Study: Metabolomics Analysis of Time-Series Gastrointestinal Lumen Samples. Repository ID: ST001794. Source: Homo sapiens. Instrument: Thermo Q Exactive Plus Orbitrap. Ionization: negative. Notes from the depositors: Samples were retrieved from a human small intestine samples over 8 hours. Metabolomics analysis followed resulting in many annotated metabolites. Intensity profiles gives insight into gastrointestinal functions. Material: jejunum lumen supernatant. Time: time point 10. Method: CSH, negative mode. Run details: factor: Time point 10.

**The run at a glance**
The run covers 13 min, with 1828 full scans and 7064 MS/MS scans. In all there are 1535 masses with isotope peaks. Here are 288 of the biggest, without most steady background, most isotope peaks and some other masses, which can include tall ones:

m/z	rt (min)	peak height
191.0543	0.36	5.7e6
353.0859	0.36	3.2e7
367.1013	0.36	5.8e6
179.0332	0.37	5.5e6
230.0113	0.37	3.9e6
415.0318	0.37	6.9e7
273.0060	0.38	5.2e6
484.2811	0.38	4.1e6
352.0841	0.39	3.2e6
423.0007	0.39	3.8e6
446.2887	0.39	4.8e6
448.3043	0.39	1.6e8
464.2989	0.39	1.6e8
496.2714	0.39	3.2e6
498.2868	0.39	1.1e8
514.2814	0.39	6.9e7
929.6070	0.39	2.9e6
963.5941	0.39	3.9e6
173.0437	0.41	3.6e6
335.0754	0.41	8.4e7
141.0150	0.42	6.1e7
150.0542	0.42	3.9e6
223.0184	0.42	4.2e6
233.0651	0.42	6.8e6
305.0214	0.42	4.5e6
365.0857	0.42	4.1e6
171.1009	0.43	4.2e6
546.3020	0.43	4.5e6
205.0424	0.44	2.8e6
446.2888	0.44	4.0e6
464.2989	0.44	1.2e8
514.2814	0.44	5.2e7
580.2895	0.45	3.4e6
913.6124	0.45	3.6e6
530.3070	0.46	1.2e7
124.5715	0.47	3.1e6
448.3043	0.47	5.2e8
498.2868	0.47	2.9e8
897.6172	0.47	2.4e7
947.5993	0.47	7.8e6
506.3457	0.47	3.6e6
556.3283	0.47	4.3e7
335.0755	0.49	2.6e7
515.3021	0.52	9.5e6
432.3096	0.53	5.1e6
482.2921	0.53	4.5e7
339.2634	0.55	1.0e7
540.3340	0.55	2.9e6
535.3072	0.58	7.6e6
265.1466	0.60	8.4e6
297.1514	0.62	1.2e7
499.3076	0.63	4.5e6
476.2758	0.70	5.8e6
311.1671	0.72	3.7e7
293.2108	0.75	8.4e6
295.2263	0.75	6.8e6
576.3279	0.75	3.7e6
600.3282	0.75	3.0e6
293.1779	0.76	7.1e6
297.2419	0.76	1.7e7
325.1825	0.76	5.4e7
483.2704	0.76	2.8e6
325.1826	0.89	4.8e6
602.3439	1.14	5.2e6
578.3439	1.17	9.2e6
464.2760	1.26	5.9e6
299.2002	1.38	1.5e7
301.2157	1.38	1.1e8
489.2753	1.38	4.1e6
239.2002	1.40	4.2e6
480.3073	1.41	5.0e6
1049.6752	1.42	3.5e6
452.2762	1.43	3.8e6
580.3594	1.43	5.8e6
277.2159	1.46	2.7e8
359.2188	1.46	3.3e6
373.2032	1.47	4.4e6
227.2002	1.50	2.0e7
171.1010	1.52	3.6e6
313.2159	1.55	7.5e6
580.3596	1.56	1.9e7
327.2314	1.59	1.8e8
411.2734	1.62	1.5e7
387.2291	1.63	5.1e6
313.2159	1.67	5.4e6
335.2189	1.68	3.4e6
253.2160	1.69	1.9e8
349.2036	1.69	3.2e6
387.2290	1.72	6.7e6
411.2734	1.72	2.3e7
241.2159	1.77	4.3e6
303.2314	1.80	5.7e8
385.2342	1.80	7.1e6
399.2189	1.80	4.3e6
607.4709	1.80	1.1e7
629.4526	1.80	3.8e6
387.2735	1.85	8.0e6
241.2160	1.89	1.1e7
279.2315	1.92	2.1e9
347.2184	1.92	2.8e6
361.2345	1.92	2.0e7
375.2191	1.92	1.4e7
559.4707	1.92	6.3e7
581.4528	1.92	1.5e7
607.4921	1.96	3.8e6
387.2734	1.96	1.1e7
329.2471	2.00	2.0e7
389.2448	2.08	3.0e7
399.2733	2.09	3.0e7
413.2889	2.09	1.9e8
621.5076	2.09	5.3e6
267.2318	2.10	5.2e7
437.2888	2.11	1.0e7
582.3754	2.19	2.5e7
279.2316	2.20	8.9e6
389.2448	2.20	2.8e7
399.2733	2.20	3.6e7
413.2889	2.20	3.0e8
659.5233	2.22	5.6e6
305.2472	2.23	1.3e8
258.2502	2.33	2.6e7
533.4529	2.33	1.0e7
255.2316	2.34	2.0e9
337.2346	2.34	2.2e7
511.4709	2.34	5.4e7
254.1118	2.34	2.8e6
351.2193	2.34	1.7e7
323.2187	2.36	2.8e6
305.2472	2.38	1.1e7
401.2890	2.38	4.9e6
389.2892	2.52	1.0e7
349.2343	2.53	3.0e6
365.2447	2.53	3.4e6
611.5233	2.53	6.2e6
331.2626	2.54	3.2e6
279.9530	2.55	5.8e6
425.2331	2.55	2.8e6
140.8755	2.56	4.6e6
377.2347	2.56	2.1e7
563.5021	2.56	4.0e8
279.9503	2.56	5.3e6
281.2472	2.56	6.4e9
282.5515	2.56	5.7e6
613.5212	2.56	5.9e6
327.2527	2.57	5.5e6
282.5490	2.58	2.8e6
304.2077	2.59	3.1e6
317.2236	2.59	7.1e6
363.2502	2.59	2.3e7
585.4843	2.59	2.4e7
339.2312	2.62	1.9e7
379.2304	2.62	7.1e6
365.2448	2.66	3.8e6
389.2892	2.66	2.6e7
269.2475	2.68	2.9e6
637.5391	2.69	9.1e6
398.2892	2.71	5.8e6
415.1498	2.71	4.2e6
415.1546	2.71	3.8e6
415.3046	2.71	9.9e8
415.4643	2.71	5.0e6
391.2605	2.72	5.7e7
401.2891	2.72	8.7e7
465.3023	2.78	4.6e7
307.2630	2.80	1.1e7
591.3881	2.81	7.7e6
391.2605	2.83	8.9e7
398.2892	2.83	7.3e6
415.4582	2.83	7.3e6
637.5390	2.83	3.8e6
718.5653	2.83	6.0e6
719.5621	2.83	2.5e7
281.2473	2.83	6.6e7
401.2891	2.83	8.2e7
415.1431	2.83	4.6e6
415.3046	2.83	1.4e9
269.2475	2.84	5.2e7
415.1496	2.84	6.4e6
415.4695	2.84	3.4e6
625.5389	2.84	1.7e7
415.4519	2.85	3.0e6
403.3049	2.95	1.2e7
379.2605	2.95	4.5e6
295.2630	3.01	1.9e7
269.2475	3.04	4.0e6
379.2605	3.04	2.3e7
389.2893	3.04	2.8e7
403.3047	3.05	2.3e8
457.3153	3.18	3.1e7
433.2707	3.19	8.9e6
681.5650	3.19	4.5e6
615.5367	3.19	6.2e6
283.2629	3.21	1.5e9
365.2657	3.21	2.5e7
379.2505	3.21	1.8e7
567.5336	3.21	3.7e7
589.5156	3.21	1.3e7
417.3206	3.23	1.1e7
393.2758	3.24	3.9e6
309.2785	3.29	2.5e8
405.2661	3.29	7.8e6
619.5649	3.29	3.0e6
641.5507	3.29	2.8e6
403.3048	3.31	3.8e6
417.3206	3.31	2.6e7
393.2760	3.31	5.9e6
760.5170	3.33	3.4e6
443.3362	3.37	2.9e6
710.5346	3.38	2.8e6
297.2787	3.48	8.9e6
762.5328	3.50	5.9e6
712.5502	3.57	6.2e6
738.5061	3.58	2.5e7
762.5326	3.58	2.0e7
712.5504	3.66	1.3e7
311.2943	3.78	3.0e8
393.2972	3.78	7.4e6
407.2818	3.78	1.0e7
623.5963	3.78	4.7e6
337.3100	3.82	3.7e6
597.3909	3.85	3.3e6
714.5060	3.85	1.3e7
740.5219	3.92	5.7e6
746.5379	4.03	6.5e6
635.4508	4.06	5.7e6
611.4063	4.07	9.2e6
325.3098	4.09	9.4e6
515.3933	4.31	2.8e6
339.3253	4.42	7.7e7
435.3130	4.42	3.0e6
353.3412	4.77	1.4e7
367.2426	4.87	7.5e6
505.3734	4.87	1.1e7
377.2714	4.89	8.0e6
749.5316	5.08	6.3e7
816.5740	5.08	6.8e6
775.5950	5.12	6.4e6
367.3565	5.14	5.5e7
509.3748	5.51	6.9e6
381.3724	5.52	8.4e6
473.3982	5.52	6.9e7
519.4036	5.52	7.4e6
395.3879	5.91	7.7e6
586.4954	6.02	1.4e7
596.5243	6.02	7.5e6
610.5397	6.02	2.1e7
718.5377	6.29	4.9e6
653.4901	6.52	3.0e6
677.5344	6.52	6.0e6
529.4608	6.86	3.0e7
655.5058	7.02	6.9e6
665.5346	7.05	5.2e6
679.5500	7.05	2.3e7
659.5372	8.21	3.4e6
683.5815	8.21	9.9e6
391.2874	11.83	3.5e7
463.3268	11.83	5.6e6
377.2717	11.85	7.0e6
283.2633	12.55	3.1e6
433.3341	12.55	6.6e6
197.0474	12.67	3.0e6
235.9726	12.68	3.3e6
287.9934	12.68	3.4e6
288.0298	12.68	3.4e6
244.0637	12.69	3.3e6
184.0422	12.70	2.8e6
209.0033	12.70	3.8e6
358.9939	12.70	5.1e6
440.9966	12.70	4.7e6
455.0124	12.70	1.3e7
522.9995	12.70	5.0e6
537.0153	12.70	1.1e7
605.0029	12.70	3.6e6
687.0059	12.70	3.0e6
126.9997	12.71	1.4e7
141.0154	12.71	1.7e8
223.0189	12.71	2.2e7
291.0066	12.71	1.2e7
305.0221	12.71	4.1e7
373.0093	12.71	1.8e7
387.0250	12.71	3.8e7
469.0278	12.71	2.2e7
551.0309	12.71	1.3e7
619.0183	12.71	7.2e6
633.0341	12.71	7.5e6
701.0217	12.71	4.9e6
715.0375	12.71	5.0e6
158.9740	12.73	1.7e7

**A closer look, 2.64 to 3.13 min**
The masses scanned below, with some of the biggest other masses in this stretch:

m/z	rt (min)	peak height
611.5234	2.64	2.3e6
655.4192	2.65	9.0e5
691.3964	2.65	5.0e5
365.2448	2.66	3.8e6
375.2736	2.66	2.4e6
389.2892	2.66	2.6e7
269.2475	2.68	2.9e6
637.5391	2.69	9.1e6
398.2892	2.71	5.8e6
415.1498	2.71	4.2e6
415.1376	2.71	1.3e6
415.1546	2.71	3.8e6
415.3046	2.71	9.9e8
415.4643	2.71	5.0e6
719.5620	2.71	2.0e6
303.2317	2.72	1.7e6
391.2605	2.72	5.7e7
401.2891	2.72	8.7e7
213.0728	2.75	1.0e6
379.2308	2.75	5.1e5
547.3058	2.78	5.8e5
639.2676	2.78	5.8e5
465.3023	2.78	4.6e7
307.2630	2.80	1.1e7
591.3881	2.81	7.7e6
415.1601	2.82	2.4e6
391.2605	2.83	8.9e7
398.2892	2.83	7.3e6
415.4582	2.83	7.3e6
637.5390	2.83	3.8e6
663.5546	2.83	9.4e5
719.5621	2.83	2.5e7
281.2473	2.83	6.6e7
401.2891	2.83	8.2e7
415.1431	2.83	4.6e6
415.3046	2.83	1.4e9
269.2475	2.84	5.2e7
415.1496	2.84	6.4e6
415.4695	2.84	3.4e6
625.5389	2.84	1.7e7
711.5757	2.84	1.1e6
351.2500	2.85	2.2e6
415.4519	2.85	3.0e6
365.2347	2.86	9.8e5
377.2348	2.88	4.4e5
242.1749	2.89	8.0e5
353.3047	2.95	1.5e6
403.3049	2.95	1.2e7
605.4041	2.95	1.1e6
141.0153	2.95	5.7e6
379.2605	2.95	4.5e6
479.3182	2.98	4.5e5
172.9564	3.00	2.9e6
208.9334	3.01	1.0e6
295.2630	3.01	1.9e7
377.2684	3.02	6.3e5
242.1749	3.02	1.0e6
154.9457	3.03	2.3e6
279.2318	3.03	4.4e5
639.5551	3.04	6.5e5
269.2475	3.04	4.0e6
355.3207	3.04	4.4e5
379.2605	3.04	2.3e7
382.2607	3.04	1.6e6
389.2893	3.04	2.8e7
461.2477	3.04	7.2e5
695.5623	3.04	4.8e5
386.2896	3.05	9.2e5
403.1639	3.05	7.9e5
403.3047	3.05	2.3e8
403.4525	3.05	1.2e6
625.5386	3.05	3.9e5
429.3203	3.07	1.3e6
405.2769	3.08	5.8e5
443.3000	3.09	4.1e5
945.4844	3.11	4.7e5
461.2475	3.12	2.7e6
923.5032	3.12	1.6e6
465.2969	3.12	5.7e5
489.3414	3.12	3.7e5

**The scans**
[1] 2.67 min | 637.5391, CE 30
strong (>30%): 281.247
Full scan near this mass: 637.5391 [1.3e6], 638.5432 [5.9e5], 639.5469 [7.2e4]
Ion formula C39H73O6-; adduct and structure open. This scan alone may not settle the call.
Fragment ions: 281.247 C18H33O2-

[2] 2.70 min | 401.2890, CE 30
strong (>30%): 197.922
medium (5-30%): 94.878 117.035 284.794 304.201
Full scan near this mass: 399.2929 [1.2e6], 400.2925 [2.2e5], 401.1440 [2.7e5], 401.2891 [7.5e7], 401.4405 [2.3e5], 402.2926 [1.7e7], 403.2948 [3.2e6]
Ion formula probably C22H41O6-. Much of the strong signal is not assigned to this ion.

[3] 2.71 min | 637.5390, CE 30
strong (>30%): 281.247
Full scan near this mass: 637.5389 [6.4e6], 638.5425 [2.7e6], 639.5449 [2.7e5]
Ion formula C39H73O6-; adduct and structure open. This scan alone may not settle the call.
Fragment ions: 281.247 C18H33O2-

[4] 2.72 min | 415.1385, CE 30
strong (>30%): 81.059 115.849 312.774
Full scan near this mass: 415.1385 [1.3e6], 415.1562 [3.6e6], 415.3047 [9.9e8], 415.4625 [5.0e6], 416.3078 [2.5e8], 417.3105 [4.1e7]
Ion formula probably C22H23O8-. Much of the strong signal is not assigned to this ion. The spectrum may be mixed.

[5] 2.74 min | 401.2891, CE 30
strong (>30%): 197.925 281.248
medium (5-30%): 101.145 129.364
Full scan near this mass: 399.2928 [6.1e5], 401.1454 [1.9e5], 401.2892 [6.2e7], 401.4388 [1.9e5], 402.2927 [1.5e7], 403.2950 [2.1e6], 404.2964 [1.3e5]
Ion formula C22H41O6-; adduct and structure open. This scan alone may not settle the call. Much of the strong signal is not assigned to this ion.

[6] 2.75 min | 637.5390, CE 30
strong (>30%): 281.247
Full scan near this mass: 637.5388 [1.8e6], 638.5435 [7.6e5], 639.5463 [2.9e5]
Ion formula C39H73O6-; adduct and structure open. This scan alone may not settle the call.
Fragment ions: 281.247 C18H33O2-

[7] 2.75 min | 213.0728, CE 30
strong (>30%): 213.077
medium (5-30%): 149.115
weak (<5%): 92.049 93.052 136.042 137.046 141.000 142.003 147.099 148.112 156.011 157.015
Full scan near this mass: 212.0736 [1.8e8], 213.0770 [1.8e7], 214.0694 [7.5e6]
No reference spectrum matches. No confident formula. The spectrum may be mixed.

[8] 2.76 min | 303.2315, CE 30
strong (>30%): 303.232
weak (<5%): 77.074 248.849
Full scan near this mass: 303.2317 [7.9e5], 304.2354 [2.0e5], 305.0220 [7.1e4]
Ion formula probably C20H31O2-. Possibly formed in the source.

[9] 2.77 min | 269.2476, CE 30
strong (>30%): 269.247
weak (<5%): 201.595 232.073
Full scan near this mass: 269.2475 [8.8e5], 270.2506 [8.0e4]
Ion formula probably C17H33O2-. This scan alone may not settle the call.

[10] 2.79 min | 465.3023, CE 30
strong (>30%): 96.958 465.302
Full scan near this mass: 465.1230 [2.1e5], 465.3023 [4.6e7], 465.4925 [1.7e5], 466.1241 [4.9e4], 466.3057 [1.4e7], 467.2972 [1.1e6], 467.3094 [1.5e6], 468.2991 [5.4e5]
Ion formula C27H45O4S-; adduct and structure open.

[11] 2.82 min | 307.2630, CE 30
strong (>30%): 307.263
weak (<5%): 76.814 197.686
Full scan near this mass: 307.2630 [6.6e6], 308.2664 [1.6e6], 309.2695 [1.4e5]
Ion formula probably C20H35O2-. This scan alone may not settle the call.

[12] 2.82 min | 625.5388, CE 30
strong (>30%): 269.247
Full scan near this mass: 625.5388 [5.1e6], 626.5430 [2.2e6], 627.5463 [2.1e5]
Ion formula probably C38H73O6-. This scan alone may not settle the call.
Fragment ions: 269.247 C17H33O2-

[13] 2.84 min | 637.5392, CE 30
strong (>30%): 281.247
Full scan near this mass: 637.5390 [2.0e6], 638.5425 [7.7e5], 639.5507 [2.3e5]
Ion formula C39H73O6-; adduct and structure open. This scan alone may not settle the call.
Fragment ions: 281.247 C18H33O2-

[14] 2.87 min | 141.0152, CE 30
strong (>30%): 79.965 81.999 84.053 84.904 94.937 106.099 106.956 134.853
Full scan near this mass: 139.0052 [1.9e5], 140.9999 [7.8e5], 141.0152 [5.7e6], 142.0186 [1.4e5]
Likely inorganic or metal-containing ion.

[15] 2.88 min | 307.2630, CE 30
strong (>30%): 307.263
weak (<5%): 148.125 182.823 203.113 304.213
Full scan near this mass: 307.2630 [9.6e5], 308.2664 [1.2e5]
Ion formula probably C20H35O2-.

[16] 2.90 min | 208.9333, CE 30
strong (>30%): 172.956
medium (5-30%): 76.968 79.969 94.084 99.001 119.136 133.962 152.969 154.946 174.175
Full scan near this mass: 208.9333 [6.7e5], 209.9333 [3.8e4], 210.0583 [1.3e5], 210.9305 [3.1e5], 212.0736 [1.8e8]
Likely inorganic or metal-containing ion.

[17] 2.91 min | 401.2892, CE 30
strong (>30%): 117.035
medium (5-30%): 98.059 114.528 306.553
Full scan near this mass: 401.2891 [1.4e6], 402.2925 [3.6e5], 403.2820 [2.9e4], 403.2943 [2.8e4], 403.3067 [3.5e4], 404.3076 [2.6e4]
Ion formula C22H41O6-; adduct and structure open. This scan alone may not settle the call.

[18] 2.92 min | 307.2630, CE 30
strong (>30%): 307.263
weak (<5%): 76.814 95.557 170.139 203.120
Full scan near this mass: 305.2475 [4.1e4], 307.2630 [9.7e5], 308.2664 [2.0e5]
Ion formula probably C20H35O2-. This scan alone may not settle the call.

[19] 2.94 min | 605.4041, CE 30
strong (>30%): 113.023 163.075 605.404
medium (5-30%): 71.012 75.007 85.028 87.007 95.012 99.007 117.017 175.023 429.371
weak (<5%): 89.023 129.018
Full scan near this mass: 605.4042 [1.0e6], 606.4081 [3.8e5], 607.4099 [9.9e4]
Ion formula C35H57O8-; adduct and structure open. This scan alone may not settle the call.

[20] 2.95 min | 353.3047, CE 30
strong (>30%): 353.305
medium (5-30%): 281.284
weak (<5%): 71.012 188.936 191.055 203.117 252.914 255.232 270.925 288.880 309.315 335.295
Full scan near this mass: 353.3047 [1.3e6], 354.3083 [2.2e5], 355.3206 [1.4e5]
C22H41O3-; most likely C22H42O3 as [M-H]-. No structure assigned.
Fragment ions: 255.232 C16H31O2-; 281.284 C19H37O-; 309.315 C21H41O-; 335.295 C22H39O2-; 353.305 C22H41O3- (precursor)
Ranked candidates for C22H42O3 [M-H]-: 5-oxodocosanoic acid, CCCCCCCCCCCCCCCCCC(=O)CCCC(=O)O, p=46%; other, p=54%

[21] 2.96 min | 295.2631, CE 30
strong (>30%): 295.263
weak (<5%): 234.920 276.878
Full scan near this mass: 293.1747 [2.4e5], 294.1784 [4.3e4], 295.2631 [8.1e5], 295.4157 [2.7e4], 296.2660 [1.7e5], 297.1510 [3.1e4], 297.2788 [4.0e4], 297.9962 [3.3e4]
Ion formula probably C19H35O2-. This scan alone may not settle the call.

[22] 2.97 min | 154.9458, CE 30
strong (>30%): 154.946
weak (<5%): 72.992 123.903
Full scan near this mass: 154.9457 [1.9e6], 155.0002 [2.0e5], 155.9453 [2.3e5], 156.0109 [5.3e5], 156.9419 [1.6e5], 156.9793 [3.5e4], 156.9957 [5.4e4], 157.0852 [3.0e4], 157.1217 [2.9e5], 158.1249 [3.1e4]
Ion formula probably C7HCl2-. Possibly formed in the source.

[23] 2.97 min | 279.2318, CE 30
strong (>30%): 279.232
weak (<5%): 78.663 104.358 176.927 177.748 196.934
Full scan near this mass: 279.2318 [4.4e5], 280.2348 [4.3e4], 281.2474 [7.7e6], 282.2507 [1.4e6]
Ion formula probably C18H31O2-. This scan alone may not settle the call.

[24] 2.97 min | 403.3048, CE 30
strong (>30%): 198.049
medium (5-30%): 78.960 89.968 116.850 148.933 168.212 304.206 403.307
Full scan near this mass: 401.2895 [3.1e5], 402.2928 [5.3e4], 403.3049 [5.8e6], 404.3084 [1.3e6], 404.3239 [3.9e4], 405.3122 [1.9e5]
Ion formula probably C22H43O6-. This scan alone may not settle the call.

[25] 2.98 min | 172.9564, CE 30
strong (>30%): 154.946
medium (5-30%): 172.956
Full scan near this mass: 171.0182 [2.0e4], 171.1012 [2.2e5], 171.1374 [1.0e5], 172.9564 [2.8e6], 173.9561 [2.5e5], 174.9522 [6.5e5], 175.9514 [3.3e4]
Ion formula probably C7H3Cl2O-. Possibly formed in the source.

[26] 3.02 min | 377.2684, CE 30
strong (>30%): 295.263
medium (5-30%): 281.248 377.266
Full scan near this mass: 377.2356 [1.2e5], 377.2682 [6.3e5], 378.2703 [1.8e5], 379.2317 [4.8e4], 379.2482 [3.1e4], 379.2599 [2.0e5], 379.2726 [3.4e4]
Ion formula C23H37O4-; adduct and structure open.
Fragment ions: 281.248 C18H33O2-; 295.263 C19H35O2-; 377.266 C23H37O4- (precursor)

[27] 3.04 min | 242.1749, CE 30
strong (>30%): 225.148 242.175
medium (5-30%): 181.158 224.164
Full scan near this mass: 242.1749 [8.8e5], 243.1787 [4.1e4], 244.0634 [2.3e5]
C13H24NO3-; most likely C13H25NO3 as [M-H]-. No structure assigned.
Fragment ions: 181.158 C12H21O-; 224.164 C13H22NO2-; 225.148 C13H21O3-; 242.175 C13H24NO3- (precursor)
Ranked candidates for C13H25NO3 [M-H]-: 13-amino-13-oxotridecanoic acid, NC(=O)CCCCCCCCCCCC(=O)O (in silico), p=17%; other, p=83%

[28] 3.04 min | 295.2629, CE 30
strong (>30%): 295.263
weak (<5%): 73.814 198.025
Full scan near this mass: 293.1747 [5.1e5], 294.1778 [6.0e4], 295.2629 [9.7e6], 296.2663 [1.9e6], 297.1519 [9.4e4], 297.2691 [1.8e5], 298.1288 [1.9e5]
Ion formula probably C19H35O2-. This scan alone may not settle the call.

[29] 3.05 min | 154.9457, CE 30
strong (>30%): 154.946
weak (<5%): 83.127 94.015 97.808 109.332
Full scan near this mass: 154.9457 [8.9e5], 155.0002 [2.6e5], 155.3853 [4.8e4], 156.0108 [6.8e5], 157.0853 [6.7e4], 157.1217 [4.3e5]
Ion formula probably C7HCl2-. Possibly formed in the source.

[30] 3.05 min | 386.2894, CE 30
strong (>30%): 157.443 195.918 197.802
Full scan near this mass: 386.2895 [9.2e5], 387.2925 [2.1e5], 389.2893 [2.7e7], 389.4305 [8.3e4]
Ion formula probably C17H36N7O3-. This scan alone may not settle the call. Much of the strong signal is not assigned to this ion.

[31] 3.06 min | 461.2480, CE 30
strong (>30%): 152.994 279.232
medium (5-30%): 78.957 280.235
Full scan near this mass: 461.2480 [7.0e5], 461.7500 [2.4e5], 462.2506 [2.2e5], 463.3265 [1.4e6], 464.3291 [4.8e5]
Likely multiply charged ion. Another ion of the same compound would help confirm this.

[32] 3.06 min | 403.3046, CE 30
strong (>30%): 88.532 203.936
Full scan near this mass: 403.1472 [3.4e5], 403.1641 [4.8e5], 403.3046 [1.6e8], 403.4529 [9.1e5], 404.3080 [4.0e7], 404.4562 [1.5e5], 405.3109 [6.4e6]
Ion formula probably C22H43O6-. This scan alone may not settle the call. Much of the strong signal is not assigned to this ion.

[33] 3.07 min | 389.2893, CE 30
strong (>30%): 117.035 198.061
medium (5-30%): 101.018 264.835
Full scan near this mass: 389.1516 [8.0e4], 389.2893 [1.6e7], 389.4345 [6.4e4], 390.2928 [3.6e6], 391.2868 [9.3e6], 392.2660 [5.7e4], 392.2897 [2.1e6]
Appears at about the same time as scan 32, and together they fit one molecule, C20H40O4, as [M+CH3COO]- there and [M+HCOO]- here. So this ion is probably C21H41O6-.

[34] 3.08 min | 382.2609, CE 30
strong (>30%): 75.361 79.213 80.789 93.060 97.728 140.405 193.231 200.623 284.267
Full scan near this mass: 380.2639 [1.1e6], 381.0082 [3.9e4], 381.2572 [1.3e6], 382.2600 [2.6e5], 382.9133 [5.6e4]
Ion formula probably C21H36NO5-. This scan alone may not settle the call. Much of the strong signal is not assigned to this ion.

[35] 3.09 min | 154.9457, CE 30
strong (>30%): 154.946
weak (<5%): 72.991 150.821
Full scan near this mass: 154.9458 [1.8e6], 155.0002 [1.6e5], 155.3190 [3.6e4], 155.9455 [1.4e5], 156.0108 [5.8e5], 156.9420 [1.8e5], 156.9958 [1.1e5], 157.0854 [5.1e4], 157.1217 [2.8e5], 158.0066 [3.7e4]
Ion formula probably C7HCl2-. Possibly formed in the source.

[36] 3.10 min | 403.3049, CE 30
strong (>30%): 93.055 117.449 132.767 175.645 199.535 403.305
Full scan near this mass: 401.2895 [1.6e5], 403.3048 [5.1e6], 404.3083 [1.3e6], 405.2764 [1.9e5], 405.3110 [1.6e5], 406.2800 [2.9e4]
Ion formula probably C22H43O6-. This scan alone may not settle the call. Much of the strong signal is not assigned to this ion.

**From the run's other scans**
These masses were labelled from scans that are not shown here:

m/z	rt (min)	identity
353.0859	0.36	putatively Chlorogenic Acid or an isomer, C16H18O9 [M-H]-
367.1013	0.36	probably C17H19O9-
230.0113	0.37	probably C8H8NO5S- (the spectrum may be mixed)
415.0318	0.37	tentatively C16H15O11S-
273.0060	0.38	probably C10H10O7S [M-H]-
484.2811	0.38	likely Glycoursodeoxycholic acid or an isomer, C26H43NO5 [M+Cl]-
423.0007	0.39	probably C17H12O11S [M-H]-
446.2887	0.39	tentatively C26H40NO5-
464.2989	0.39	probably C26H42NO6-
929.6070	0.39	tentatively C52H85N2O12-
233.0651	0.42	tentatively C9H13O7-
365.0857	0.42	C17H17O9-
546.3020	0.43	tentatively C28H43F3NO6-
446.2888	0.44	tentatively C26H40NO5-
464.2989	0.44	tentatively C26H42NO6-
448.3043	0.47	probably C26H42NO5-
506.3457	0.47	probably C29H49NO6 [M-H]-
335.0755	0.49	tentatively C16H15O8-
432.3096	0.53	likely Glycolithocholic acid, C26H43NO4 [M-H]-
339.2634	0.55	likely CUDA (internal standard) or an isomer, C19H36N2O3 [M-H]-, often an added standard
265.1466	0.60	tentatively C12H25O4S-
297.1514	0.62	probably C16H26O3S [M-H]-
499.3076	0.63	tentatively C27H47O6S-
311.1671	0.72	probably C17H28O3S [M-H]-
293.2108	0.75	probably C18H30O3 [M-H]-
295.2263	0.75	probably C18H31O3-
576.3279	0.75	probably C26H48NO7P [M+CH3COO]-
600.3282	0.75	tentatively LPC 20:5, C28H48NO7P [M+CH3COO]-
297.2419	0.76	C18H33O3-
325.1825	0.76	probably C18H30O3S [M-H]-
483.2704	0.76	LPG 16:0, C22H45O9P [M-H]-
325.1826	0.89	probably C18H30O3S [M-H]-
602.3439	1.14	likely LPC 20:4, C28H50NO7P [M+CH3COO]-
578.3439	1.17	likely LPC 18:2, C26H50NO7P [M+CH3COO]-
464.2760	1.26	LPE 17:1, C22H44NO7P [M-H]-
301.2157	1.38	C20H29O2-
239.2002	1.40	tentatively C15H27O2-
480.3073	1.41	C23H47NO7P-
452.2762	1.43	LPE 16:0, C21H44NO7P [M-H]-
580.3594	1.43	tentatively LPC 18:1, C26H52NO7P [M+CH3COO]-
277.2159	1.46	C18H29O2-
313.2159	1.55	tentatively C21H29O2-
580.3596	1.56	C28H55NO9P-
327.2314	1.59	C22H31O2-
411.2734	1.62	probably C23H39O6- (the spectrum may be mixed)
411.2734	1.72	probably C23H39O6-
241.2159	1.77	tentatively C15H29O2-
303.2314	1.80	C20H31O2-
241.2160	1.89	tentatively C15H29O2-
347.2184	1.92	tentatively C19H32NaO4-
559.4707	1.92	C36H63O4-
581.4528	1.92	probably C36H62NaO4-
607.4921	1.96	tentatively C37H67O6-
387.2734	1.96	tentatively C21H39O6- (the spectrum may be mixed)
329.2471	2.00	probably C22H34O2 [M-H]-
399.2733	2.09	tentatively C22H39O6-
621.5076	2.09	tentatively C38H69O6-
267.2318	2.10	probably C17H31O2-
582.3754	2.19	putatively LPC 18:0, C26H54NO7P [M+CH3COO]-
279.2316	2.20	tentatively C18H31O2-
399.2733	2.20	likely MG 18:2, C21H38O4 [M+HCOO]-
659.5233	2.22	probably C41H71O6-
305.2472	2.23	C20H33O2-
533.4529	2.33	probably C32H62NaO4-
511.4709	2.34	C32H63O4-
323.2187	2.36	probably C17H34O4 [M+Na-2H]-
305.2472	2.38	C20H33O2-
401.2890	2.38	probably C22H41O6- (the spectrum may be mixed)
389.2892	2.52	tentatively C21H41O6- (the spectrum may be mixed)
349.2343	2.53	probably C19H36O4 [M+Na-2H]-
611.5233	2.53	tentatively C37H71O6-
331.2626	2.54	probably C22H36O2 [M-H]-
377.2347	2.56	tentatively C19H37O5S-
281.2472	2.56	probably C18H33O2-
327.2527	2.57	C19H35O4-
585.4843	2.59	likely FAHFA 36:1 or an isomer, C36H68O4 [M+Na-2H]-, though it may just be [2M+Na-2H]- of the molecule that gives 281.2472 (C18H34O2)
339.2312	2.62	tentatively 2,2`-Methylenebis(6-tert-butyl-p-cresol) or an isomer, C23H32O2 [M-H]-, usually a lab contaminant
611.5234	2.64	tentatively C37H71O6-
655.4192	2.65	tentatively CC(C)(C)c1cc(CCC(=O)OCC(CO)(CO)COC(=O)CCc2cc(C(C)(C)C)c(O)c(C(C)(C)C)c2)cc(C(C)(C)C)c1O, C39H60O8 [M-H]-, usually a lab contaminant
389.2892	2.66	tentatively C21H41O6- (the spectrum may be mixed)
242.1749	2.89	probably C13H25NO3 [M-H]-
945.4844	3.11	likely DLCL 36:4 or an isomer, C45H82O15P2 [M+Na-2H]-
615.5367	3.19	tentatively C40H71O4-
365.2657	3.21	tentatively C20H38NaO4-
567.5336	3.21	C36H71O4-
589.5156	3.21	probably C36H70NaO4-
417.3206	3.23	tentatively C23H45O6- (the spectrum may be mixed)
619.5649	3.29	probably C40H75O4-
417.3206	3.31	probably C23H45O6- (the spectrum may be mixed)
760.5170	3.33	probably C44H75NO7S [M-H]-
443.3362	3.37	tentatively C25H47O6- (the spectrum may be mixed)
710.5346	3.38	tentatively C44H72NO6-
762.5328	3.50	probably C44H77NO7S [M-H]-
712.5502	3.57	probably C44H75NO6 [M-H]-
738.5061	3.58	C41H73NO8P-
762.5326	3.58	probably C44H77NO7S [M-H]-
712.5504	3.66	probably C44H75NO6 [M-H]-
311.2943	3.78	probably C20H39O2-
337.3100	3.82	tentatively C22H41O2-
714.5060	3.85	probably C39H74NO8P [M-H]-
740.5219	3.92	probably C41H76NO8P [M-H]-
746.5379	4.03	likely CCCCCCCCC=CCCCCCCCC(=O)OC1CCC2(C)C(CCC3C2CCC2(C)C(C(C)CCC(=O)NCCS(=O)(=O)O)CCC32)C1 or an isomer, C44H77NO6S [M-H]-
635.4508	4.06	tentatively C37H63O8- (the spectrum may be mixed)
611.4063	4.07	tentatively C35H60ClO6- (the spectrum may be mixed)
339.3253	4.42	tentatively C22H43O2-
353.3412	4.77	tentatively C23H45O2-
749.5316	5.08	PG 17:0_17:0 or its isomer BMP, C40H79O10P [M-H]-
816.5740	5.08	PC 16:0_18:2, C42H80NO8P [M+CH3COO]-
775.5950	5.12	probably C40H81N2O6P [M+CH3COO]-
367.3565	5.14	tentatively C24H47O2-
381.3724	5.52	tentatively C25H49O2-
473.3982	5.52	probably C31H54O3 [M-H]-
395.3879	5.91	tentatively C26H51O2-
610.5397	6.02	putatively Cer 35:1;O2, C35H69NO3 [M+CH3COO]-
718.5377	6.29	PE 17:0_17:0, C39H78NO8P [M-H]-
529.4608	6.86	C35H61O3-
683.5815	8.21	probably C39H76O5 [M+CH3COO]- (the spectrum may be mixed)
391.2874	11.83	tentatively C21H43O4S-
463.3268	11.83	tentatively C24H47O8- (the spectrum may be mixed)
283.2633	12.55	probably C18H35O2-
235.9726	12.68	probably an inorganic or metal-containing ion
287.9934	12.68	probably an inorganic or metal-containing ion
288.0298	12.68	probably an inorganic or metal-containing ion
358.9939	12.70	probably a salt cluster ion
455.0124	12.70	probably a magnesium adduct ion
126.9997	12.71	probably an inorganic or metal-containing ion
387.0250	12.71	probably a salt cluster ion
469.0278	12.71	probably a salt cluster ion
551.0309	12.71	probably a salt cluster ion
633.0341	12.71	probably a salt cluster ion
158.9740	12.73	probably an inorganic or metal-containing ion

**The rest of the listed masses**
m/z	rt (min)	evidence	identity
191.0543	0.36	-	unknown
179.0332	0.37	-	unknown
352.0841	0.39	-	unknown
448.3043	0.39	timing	probably [M-H]- of the molecule that gives 484.2811 (likely Glycoursodeoxycholic acid or an isomer)
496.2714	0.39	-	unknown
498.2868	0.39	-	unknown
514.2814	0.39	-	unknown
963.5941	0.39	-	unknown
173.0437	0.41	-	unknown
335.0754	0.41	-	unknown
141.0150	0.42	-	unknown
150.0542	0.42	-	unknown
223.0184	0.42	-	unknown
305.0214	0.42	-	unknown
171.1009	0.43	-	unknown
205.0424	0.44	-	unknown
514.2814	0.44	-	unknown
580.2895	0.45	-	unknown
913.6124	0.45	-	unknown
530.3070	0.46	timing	probably [M-H+CH3COONa]- of the molecule that gives 448.3043 (C26H43NO5)
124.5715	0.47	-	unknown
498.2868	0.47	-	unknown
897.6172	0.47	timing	probably [2M-H]- of the molecule that gives 448.3043 (C26H43NO5)
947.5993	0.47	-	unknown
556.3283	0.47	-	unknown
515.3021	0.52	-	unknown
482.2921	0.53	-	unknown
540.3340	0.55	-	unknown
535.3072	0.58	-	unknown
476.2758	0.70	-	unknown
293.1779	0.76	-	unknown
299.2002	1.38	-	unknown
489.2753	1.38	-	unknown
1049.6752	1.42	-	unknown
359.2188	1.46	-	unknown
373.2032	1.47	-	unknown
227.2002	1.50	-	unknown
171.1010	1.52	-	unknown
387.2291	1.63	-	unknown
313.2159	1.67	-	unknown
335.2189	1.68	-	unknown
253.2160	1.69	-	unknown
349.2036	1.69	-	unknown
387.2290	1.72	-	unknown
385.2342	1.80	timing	probably [M-H+CH3COONa]- of the molecule that gives 303.2314 (C20H32O2)
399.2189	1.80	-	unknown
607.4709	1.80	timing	probably [2M-H]- of the molecule that gives 303.2314 (C20H32O2)
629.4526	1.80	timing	probably [2M+Na-2H]- of the molecule that gives 303.2314 (C20H32O2)
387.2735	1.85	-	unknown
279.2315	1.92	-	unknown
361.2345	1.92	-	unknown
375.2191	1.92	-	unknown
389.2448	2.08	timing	probably [M+Cl]- of the molecule that gives 399.2733 (tentatively C21H38O4)
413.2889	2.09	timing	probably [M+CH3COO]- of the molecule that gives 399.2733 (tentatively C21H38O4)
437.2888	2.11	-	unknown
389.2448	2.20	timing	probably [M+Cl]- of the molecule that gives 399.2733 (likely MG 18:2)
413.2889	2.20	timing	probably [M+CH3COO]- of the molecule that gives 399.2733 (likely MG 18:2)
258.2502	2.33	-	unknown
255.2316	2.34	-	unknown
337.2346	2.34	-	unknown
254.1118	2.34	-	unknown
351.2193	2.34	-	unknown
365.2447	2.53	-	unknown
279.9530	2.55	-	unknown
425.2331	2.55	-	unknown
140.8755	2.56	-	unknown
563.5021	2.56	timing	probably [2M-H]- of the molecule that gives 281.2472 (C18H34O2)
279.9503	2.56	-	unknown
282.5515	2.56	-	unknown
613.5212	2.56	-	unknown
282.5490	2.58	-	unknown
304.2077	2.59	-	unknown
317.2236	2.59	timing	probably [M+Cl]- of the molecule that gives 281.2472 (C18H34O2)
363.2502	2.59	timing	probably [M-H+CH3COONa]- of the molecule that gives 281.2472 (C18H34O2)
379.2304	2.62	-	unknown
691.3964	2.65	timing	probably [M+Cl]- of the molecule that gives 655.4192 (C39H60O8), usually a lab contaminant
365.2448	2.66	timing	probably [M+Cl]- of the molecule that gives 389.2892 (tentatively C19H38O4)
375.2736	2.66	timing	probably [M+HCOO]- of the molecule that gives 389.2892 (tentatively C19H38O4)
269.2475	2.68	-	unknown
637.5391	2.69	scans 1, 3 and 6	probably C39H73O6-
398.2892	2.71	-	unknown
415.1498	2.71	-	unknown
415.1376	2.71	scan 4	tentatively C22H23O8- (the spectrum may be mixed)
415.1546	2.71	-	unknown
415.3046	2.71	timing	probably [M+CH3COO]- of the molecule that gives 401.2891 (tentatively C21H40O4)
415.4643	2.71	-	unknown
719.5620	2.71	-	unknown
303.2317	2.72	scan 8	tentatively C20H31O2-
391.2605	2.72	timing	probably [M+Cl]- of the molecule that gives 401.2891 (tentatively C21H40O4)
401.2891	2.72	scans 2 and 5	tentatively C22H41O6- (the spectrum may be mixed), which with 415.3046 and 391.2605 fits [M+HCOO]- of C21H40O4
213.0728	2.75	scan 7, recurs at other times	unknown (perhaps background, or a peak's tail)
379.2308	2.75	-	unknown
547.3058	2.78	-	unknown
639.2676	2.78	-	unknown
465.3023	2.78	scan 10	probably C27H45O4S-
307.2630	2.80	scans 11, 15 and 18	tentatively C20H35O2-
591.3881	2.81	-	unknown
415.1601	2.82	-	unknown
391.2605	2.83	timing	probably [M+Cl]- of the molecule that gives 401.2891 (C21H40O4)
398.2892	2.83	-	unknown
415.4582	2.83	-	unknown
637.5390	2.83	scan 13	probably C39H73O6-
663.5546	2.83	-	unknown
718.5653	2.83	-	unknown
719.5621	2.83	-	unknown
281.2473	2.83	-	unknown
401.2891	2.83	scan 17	probably C22H41O6-, which with 415.3046, 391.2605 and 711.5757 fits [M+HCOO]- of C21H40O4
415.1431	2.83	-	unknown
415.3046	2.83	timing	probably [M+CH3COO]- of the molecule that gives 401.2891 (C21H40O4)
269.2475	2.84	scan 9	tentatively C17H33O2-
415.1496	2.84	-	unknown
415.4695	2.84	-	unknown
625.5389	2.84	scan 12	tentatively C38H73O6-
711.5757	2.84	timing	probably [2M-H]- of the molecule that gives 401.2891 (C21H40O4)
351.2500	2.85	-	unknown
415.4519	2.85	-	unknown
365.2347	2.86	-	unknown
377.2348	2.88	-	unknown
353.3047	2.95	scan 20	probably C22H42O3 [M-H]-
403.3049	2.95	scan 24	tentatively C22H43O6-
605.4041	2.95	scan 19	probably C35H57O8-
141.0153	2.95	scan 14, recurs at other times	probably an inorganic or metal-containing ion (perhaps background, or a peak's tail)
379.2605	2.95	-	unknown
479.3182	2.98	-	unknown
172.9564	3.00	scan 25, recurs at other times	tentatively C7H3Cl2O- (perhaps background, or a peak's tail)
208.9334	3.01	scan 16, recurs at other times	probably an inorganic or metal-containing ion (perhaps background, or a peak's tail)
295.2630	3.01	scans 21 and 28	tentatively C19H35O2-
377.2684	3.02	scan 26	C23H37O4-
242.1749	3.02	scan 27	probably C13H25NO3 [M-H]-
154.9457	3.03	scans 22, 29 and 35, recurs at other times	tentatively C7HCl2- (perhaps background, or a peak's tail)
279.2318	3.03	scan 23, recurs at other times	tentatively C18H31O2- (perhaps background, or a peak's tail)
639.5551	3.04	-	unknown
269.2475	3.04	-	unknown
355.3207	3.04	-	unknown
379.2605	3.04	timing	probably [M+Cl]- of the molecule that gives 403.3047 (tentatively C20H40O4)
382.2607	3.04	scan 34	tentatively C21H36NO5- (the spectrum may be mixed)
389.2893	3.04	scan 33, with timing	probably [M+HCOO]- of the molecule that gives 403.3047 (tentatively C20H40O4)
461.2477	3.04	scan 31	probably a multiply charged ion
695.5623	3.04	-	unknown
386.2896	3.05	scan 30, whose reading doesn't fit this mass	unknown
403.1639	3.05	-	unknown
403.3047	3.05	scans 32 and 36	tentatively C22H43O6- (the spectrum may be mixed), which with 389.2893 and 379.2605 fits [M+CH3COO]- of C20H40O4
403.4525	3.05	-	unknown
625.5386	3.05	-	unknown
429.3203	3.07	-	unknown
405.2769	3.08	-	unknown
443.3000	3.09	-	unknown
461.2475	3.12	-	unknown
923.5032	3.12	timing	probably [M-H]- of the molecule that gives 945.4844 (likely DLCL 36:4 or an isomer)
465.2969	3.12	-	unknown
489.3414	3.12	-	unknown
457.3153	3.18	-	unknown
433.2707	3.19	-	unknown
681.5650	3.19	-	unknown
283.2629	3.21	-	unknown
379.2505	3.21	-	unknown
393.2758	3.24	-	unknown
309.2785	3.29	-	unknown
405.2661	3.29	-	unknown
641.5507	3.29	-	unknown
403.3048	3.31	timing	probably [M+HCOO]- of the molecule that gives 417.3206 (C21H42O4)
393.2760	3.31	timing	probably [M+Cl]- of the molecule that gives 417.3206 (C21H42O4)
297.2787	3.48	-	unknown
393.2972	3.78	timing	probably [M-H+CH3COONa]- of the molecule that gives 311.2943 (C20H40O2)
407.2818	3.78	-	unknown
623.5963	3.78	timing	probably [2M-H]- of the molecule that gives 311.2943 (C20H40O2)
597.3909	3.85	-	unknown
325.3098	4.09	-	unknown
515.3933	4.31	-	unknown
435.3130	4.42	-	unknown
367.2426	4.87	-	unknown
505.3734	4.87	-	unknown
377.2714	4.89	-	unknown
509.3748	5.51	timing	probably [M+Cl]- of the molecule that gives 473.3982 (C31H54O3)
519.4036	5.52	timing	probably [M+HCOO]- of the molecule that gives 473.3982 (C31H54O3)
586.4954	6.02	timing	probably [M+Cl]- of the molecule that gives 610.5397 (putatively Cer 35:1;O2)
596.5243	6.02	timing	probably [M+HCOO]- of the molecule that gives 610.5397 (putatively Cer 35:1;O2)
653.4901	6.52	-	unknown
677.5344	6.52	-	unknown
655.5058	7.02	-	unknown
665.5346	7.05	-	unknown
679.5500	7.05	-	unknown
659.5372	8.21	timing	probably [M+Cl]- of the molecule that gives 683.5815 (C39H76O5)
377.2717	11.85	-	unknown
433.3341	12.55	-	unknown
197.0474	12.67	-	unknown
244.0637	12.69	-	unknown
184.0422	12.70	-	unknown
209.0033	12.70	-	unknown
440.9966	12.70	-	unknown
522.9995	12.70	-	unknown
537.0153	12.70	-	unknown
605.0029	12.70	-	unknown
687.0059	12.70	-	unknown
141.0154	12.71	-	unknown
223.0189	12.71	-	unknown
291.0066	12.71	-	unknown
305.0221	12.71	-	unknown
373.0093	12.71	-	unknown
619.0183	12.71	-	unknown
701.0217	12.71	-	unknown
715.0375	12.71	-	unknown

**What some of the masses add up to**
- At 0.38 min, 2 masses probably come from one molecule, likely Glycoursodeoxycholic acid or an isomer (C26H43NO5): 484.2811 [M+Cl]- and 448.3043 [M-H]-.
- At 0.47 min, 3 masses probably come from one molecule, C26H43NO5: 448.3043 [M-H]-, 530.3070 [M-H+CH3COONa]- and 897.6172 [2M-H]-.
- At 1.80 min, 4 masses probably come from one molecule, C20H32O2: 303.2314 [M-H]-, 385.2342 [M-H+CH3COONa]-, 607.4709 [2M-H]- and 629.4526 [2M+Na-2H]-.
- At 2.09 min, 3 masses probably come from one molecule, C21H38O4: 399.2733 [M+HCOO]-, 413.2889 [M+CH3COO]- and 389.2448 [M+Cl]-.
- At 2.20 min, 3 masses probably come from one molecule, likely MG 18:2 (C21H38O4): 399.2733 [M+HCOO]-, 413.2889 [M+CH3COO]- and 389.2448 [M+Cl]-.
- At 2.56 min, 4 masses probably come from one molecule, C18H34O2: 281.2472 [M-H]-, 317.2236 [M+Cl]-, 363.2502 [M-H+CH3COONa]- and 563.5021 [2M-H]-.
- At 2.65 min, 2 masses probably come from one molecule, tentatively CC(C)(C)c1cc(CCC(=O)OCC(CO)(CO)COC(=O)CCc2cc(C(C)(C)C)c(O)c(C(C)(C)C)c2)cc(C(C)(C)C)c1O (C39H60O8), usually a lab contaminant: 655.4192 [M-H]- and 691.3964 [M+Cl]-.
- At 2.66 min, 3 masses probably come from one molecule, C19H38O4: 389.2892 [M+CH3COO]-, 375.2736 [M+HCOO]- and 365.2448 [M+Cl]-.
- At 2.72 min, 3 masses probably come from one molecule, C21H40O4: 401.2891 [M+HCOO]-, 415.3046 [M+CH3COO]- and 391.2605 [M+Cl]-.
- At 2.83 min, 4 masses probably come from one molecule, C21H40O4: 401.2891 [M+HCOO]-, 415.3046 [M+CH3COO]-, 391.2605 [M+Cl]- and 711.5757 [2M-H]-.
- At 3.05 min, 3 masses probably come from one molecule, C20H40O4: 403.3047 [M+CH3COO]-, 389.2893 [M+HCOO]- and 379.2605 [M+Cl]-.
- At 3.11 min, 2 masses probably come from one molecule, likely DLCL 36:4 or an isomer (C45H82O15P2): 945.4844 [M+Na-2H]- and 923.5032 [M-H]-.
- At 3.31 min, 3 masses probably come from one molecule, C21H42O4: 417.3206 [M+CH3COO]-, 403.3048 [M+HCOO]- and 393.2760 [M+Cl]-.
- At 3.78 min, 3 masses probably come from one molecule, C20H40O2: 311.2943 [M-H]-, 393.2972 [M-H+CH3COONa]- and 623.5963 [2M-H]-.
- At 5.52 min, 3 masses probably come from one molecule, C31H54O3: 473.3982 [M-H]-, 519.4036 [M+HCOO]- and 509.3748 [M+Cl]-.
- At 6.02 min, 3 masses probably come from one molecule, putatively Cer 35:1;O2 (C35H69NO3): 610.5397 [M+CH3COO]-, 596.5243 [M+HCOO]- and 586.4954 [M+Cl]-.
- At 8.21 min, 2 masses probably come from one molecule, C39H76O5: 683.5815 [M+CH3COO]- and 659.5372 [M+Cl]-.